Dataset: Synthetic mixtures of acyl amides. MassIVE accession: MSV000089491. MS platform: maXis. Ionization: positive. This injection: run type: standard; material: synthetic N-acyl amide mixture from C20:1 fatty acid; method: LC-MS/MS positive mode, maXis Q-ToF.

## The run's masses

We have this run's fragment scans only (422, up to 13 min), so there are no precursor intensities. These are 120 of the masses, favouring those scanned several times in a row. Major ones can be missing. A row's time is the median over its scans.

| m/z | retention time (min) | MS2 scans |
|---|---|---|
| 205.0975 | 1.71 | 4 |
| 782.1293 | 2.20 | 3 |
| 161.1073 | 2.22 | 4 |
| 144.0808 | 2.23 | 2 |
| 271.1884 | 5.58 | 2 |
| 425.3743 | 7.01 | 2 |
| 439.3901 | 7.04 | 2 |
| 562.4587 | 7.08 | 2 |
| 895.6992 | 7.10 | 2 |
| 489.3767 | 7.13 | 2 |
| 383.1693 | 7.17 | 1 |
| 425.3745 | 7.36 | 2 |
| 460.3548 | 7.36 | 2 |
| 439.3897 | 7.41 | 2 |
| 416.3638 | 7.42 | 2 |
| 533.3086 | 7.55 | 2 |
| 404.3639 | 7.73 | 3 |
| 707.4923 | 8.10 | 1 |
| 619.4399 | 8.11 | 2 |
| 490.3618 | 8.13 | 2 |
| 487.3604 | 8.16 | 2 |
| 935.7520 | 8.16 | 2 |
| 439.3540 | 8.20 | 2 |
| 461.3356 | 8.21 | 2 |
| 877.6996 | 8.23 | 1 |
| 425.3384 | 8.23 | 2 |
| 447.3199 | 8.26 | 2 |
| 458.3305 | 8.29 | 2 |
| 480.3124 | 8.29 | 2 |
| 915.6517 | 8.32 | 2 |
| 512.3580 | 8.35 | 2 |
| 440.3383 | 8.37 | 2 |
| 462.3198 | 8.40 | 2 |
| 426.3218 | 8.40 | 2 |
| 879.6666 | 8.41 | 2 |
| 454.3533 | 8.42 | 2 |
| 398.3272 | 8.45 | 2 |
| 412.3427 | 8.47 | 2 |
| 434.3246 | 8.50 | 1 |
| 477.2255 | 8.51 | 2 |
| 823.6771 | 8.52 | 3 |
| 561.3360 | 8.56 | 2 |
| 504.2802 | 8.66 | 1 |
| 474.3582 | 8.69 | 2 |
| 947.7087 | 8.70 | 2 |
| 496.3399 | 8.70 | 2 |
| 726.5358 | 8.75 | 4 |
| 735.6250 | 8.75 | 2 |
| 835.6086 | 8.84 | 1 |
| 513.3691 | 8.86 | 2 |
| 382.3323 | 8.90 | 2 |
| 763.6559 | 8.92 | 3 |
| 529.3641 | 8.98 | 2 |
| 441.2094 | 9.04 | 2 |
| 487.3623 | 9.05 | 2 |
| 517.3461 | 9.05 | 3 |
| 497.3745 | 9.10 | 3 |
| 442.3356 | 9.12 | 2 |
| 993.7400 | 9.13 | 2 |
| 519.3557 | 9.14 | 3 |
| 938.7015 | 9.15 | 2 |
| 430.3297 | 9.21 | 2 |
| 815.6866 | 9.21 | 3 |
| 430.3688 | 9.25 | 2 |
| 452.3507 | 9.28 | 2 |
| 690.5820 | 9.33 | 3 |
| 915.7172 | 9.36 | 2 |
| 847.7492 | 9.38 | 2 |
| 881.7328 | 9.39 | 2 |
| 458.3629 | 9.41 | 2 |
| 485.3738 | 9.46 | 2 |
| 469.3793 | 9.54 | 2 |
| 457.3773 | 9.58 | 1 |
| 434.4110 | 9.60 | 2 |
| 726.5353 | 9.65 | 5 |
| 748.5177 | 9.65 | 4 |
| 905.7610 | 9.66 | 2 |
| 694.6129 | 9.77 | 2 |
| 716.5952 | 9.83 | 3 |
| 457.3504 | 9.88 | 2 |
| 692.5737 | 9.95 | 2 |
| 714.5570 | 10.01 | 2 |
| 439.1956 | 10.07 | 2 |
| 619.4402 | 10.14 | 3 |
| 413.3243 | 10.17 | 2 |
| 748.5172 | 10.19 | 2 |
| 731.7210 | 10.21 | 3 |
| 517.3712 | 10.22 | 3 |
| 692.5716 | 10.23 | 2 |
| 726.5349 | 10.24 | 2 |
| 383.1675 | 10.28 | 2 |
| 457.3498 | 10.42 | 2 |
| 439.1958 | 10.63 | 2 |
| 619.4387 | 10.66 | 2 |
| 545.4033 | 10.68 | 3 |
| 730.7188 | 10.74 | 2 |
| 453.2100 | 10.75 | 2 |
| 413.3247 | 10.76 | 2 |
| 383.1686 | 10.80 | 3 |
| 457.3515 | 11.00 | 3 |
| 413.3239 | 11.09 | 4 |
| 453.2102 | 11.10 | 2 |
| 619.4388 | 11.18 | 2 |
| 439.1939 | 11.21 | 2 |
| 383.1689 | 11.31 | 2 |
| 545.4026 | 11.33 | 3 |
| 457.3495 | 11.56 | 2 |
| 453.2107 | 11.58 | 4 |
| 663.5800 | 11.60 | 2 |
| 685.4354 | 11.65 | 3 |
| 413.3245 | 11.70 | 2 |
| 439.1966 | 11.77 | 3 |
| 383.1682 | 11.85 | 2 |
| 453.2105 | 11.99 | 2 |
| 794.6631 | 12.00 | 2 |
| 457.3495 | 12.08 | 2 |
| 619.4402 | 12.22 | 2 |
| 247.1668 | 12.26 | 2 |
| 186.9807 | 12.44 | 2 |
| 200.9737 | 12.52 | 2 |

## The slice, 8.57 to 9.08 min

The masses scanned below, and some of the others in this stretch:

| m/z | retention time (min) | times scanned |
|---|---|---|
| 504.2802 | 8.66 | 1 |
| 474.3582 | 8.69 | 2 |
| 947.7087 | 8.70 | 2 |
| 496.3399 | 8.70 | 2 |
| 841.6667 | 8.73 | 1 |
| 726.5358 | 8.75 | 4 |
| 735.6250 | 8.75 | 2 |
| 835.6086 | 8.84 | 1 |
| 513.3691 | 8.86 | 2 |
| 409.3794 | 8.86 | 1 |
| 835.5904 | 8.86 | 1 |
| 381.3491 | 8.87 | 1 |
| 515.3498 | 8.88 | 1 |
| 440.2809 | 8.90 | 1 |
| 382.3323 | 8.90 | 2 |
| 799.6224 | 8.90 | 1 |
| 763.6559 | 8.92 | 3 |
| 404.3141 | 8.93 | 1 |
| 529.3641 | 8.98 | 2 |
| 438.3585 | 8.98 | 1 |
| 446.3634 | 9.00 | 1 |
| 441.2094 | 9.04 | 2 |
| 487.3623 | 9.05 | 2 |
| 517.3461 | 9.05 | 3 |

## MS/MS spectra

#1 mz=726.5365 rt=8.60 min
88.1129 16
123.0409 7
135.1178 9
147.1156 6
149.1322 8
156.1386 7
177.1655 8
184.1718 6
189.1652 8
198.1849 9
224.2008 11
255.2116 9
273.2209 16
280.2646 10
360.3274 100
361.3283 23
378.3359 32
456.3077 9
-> Small ions: 156.1386 C9H18NO+, 149.1322 C11H17+. No confident formula. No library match.

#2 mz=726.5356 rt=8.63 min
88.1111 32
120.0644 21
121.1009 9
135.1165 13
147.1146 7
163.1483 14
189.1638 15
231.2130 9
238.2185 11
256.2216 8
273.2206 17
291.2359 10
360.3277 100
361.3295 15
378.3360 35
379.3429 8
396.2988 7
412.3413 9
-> Small ions: 163.1483 C12H19+, 135.1165 C10H15+, 121.1009 C9H13+. No confident formula. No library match.

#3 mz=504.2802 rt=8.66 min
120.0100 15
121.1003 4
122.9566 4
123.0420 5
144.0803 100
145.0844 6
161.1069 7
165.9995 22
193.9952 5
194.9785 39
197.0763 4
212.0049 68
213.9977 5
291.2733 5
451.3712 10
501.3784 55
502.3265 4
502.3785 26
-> Small ions: 161.1069 C10H13N2+, 144.0803 C10H10N+. No confident formula. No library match.

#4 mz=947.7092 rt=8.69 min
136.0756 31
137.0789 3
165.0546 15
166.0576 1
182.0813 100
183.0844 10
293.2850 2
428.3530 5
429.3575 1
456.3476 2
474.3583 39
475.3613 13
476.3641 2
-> Likely formula C29H47NO4 ([2M+H]+, ion C58H95N2O8+). Confidence 0.89. Class: Carboxylic acids and derivatives. Another ion of the same compound would help confirm this.
Annotated peaks: 474.3583 C29H48NO4+ | 428.3530 C28H46NO2+ | 182.0813 C9H12NO3+ | 165.0546 C9H9O3+ | 136.0756 C8H10NO+

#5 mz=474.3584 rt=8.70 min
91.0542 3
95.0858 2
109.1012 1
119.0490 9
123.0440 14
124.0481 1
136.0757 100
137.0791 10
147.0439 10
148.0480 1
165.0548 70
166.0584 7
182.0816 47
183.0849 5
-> Comes out with scan 4, and the two masses fit one molecule, C29H47NO4, as [2M+H]+ there and [M+H]+ here. That would make the ion C29H48NO4+.
Annotated peaks: 182.0816 C9H12NO3+ | 165.0548 C9H9O3+ | 147.0439 C9H7O2+ | 136.0757 C8H10NO+ | 123.0440 C7H7O2+ | 119.0490 C8H7O+

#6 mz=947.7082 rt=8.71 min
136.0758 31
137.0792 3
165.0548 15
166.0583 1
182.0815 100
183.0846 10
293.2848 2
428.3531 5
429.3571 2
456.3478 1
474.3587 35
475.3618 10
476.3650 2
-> Tentative composition C58H95N2O8+. Another ion of the same compound would help confirm this. Confidence 0.61.
Annotated peaks: 474.3587 C29H48NO4+ | 428.3531 C28H46NO2+ | 182.0815 C9H12NO3+ | 165.0548 C9H9O3+ | 136.0758 C8H10NO+

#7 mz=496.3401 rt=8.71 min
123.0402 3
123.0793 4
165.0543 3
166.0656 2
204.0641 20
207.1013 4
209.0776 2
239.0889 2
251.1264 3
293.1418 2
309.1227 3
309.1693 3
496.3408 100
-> Comes out with scan 4, and the two masses fit one molecule, C29H47NO4, as [2M+H]+ there and [M+Na]+ here. That would make the ion C29H47NNaO4+.
Annotated peaks: 496.3408 precursor | 309.1693 C18H24NNaO2+• | 251.1264 C12H20NaO4+ | 209.0776 C9H14NaO4+ | 207.1013 C12H15O3+ | 204.0641 C9H11NNaO3+ | 166.0656 C12H8N+ | 165.0543 C9H9O3+

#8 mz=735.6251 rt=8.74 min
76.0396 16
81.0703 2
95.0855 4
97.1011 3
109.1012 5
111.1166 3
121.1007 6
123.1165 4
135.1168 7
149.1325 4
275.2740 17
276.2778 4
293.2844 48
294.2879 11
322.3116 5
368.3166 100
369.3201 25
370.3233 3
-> The ion is C44H83N2O6+. Confidence 0.96.
Annotated peaks: 368.3166 C22H42NO3+ | 293.2844 C20H37O+ | 275.2740 C20H35+ | 149.1325 C11H17+ | 135.1168 C10H15+ | 121.1007 C9H13+ | 109.1012 C8H13+ | 76.0396 C2H6NO2+

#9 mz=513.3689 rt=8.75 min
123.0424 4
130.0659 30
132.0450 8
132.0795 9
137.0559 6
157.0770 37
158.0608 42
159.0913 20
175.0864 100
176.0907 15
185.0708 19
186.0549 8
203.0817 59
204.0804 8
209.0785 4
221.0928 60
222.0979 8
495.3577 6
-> Tentative composition C31H49N2O4+. Confidence 0.70.
Annotated peaks: 495.3577 C31H47N2O3+ | 221.0928 C11H13N2O3+ | 204.0804 C15H10N+ | 203.0817 C11H11N2O2+ | 186.0549 C11H8NO2+ | 185.0708 C11H9N2O+ | 175.0864 C10H11N2O+ | 159.0913 C10H11N2+ | 158.0608 C10H8NO+ | 157.0770 C10H9N2+ | 137.0559 C3H9N2O4+ | 132.0450 C8H6NO+ | 130.0659 C9H8N+

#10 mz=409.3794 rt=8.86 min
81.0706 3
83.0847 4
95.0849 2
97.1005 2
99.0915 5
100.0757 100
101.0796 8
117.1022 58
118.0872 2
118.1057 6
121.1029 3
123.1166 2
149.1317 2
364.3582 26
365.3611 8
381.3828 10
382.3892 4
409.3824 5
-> Tentative composition C25H49N2O2+. Confidence 0.72.
Annotated peaks: 409.3824 precursor | 381.3828 C24H49N2O+ | 364.3582 C24H46NO+ | 117.1022 C5H13N2O+ | 100.0757 C5H10NO+ | 99.0915 C5H11N2+ | 83.0847 C6H11+

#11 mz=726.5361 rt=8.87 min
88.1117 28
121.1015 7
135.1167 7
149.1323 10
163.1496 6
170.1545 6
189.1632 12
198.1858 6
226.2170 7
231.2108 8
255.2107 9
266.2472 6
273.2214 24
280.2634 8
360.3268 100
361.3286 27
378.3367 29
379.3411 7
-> Small ions: 170.1545 C10H20NO+, 149.1323 C11H17+, 135.1167 C10H15+, 121.1015 C9H13+, 88.1117 C5H14N+. No confident formula. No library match.

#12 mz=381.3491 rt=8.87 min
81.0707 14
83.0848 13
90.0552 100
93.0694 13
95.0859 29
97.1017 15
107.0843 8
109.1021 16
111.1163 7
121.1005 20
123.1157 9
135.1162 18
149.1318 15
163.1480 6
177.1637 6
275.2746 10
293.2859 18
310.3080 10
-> Small ions: 163.1480 C12H19+, 111.1163 C8H15+, 97.1017 C7H13+, 95.0859 C7H11+, 93.0694 C7H9+, 90.0552 C3H8NO2+. Tentative formulas, best first: C23H45N2O2+ 0.19. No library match.

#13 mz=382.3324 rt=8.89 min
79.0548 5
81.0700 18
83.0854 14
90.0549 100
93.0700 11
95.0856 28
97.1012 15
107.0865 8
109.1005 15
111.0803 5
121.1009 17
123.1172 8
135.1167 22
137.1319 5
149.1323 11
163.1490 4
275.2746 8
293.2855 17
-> The ion is C23H44NO3+. Confidence 1.00. Class: Carboxylic acids and derivatives.
Annotated peaks: 163.1490 C12H19+ | 149.1323 C11H17+ | 137.1319 C10H17+ | 135.1167 C10H15+ | 123.1172 C9H15+ | 121.1009 C9H13+ | 111.0803 C7H11O+ | 109.1005 C8H13+ | 107.0865 C8H11+ | 97.1012 C7H13+ | 95.0856 C7H11+ | 93.0700 C7H9+ | 90.0549 C3H8NO2+ | 83.0854 C6H11+ | 81.0700 C6H9+ | 79.0548 C6H7+

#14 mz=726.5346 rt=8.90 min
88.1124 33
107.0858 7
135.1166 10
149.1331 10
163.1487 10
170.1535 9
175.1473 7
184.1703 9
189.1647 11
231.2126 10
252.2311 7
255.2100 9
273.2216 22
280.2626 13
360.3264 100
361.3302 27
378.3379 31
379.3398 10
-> Small ions: 170.1535 C10H20NO+, 135.1166 C10H15+, 107.0858 C8H11+, 88.1124 C5H14N+. No confident formula. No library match.

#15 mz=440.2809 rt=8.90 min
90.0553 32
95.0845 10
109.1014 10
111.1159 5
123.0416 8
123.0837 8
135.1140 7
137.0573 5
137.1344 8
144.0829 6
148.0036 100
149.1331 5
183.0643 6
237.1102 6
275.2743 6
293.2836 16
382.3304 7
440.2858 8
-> Tentative composition C27H38NO4+. This spectrum alone may not be enough to confirm it. Confidence 0.66.
Annotated peaks: 183.0643 C9H11O4+ | 149.1331 C11H17+ | 111.1159 C8H15+ | 109.1014 C8H13+ | 90.0553 C3H8NO2+

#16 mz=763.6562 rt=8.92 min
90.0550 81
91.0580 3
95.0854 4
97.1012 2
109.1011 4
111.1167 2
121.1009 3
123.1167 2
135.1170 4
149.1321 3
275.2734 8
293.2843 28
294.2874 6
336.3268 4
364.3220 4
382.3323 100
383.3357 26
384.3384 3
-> A weak lead: FA 20:1 amide of alanine, C23H43NO3, [2M+H]+. Another ion of the same compound would help confirm this. Confidence 0.52.
Annotated peaks: 382.3323 C23H44NO3+ | 364.3220 C23H42NO2+ | 336.3268 C22H42NO+ | 293.2843 C20H37O+ | 275.2734 C20H35+ | 135.1170 C10H15+ | 90.0550 C3H8NO2+

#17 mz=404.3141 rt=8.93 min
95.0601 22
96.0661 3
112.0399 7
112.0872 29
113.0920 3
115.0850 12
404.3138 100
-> Comes out with scan 16, and together they fit one molecule, C23H43NO3, as [2M+H]+ there and [M+Na]+ here. That would make the ion C23H43NNaO3+.

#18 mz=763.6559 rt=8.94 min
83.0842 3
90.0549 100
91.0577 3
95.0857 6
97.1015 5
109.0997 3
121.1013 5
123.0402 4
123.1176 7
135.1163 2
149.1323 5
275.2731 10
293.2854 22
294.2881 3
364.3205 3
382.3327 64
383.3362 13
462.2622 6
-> Tentative composition C46H87N2O6+. A better scan would help confirm this. Confidence 0.70.
Annotated peaks: 382.3327 C23H44NO3+ | 275.2731 C20H35+ | 149.1323 C11H17+ | 123.1176 C9H15+ | 121.1013 C9H13+ | 97.1015 C7H13+ | 95.0857 C7H11+ | 90.0549 C3H8NO2+

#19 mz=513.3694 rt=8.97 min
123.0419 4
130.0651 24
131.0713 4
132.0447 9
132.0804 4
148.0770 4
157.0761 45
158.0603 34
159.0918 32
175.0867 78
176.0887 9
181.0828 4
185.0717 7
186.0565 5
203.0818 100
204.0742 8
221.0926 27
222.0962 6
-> Tentative composition C31H49N2O4+. Confidence 0.70.
Annotated peaks: 221.0926 C11H13N2O3+ | 203.0818 C11H11N2O2+ | 185.0717 C11H9N2O+ | 175.0867 C10H11N2O+ | 159.0918 C10H11N2+ | 158.0603 C10H8NO+ | 157.0761 C10H9N2+ | 132.0447 C8H6NO+ | 130.0651 C9H8N+

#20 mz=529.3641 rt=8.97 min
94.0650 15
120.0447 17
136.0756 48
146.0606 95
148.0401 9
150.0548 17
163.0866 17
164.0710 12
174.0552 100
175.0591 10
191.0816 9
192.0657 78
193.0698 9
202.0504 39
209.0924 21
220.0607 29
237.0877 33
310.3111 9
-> Tentative composition C31H49N2O5+. Confidence 0.54.
Annotated peaks: 310.3111 C20H40NO+ | 237.0877 C11H13N2O4+ | 220.0607 C11H10NO4+ | 209.0924 C10H13N2O3+ | 202.0504 C11H8NO3+ | 192.0657 C10H10NO3+ | 191.0816 C10H11N2O2+ | 174.0552 C10H8NO2+ | 164.0710 C9H10NO2+ | 163.0866 C9H11N2O+ | 150.0548 C8H8NO2+ | 148.0401 C8H6NO2+ | 146.0606 C9H8NO+ | 136.0756 C8H10NO+ | 120.0447 C7H6NO+ | 94.0650 C6H8N+

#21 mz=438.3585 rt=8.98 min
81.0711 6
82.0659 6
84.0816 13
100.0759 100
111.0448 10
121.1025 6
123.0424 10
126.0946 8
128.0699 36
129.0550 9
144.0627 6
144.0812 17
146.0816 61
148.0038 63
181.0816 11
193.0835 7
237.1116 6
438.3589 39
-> The ion is C26H48NO4+. Confidence 0.96.
Annotated peaks: 438.3589 precursor | 237.1116 C13H17O4+ | 146.0816 C6H12NO3+ | 144.0812 C10H10N+ | 129.0550 C6H9O3+ | 128.0699 C6H10NO2+ | 111.0448 C6H7O2+ | 100.0759 C5H10NO+ | 84.0816 C5H10N+ | 82.0659 C5H8N+

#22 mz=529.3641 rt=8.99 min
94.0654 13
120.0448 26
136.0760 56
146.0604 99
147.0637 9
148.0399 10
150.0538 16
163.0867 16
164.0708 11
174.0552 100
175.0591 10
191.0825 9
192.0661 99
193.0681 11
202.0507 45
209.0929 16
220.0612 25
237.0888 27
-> Tentative composition C31H49N2O5+. Confidence 0.54.
Annotated peaks: 220.0612 C11H10NO4+ | 209.0929 C10H13N2O3+ | 202.0507 C11H8NO3+ | 192.0661 C10H10NO3+ | 191.0825 C10H11N2O2+ | 174.0552 C10H8NO2+ | 164.0708 C9H10NO2+ | 163.0867 C9H11N2O+ | 148.0399 C8H6NO2+ | 146.0604 C9H8NO+ | 136.0760 C8H10NO+ | 120.0448 C7H6NO+ | 94.0654 C6H8N+

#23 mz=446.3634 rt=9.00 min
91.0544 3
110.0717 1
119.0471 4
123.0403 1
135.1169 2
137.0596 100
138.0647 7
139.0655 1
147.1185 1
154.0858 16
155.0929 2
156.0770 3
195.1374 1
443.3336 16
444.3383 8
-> Likely formula C28H47NO3 ([M+H]+, ion C28H48NO3+). Confidence 0.94. Class: Phenols.
Annotated peaks: 154.0858 C8H12NO2+ | 137.0596 C8H9O2+

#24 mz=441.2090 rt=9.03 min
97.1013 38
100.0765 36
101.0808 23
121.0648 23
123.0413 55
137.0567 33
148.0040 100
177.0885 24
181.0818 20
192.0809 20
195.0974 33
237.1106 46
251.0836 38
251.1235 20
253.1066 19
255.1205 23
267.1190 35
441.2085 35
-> Small ions: 121.0648 C8H9O+, 97.1013 C7H13+. No confident formula. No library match.

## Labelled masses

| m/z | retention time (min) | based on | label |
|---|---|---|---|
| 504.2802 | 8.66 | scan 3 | unassigned |
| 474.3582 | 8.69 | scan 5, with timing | probably [M+H]+ of the molecule that gives 496.3399 (C29H47NO4) |
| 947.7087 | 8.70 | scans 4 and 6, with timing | probably [2M+H]+ of the molecule that gives 496.3399 (C29H47NO4) |
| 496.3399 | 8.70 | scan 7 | probably C29H47NO4 [M+Na]+ |
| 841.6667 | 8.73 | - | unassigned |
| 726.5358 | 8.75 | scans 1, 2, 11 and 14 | unassigned |
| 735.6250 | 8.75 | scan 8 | C44H83N2O6+ |
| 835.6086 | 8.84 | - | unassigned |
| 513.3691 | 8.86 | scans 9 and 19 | tentatively C31H49N2O4+ |
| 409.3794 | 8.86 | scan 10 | tentatively C25H49N2O2+ |
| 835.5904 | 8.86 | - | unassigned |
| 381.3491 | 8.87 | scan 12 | unassigned |
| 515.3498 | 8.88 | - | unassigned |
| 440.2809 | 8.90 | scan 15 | tentatively C27H38NO4+ |
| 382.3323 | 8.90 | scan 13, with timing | probably [M+H]+ of the molecule that gives 763.6559 (tentatively FA 20:1 amide of alanine) |
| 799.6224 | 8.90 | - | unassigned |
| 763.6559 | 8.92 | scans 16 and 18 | tentatively FA 20:1 amide of alanine, C23H43NO3 [2M+H]+ |
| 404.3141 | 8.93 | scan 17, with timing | probably [M+Na]+ of the molecule that gives 763.6559 (tentatively FA 20:1 amide of alanine) |
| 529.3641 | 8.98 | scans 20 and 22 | tentatively C31H49N2O5+ |
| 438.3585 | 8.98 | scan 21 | C26H48NO4+ |
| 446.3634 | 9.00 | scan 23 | probably C28H47NO3 [M+H]+ |
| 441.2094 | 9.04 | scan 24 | unassigned |
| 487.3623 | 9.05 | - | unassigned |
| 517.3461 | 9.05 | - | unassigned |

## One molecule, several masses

- At 8.70 min, 3 masses probably come from one molecule, C29H47NO4: 496.3399 [M+Na]+, 474.3582 [M+H]+ and 947.7087 [2M+H]+.
- At 8.92 min, 3 masses probably come from one molecule, tentatively FA 20:1 amide of alanine (C23H43NO3): 763.6559 [2M+H]+, 382.3323 [M+H]+ and 404.3141 [M+Na]+.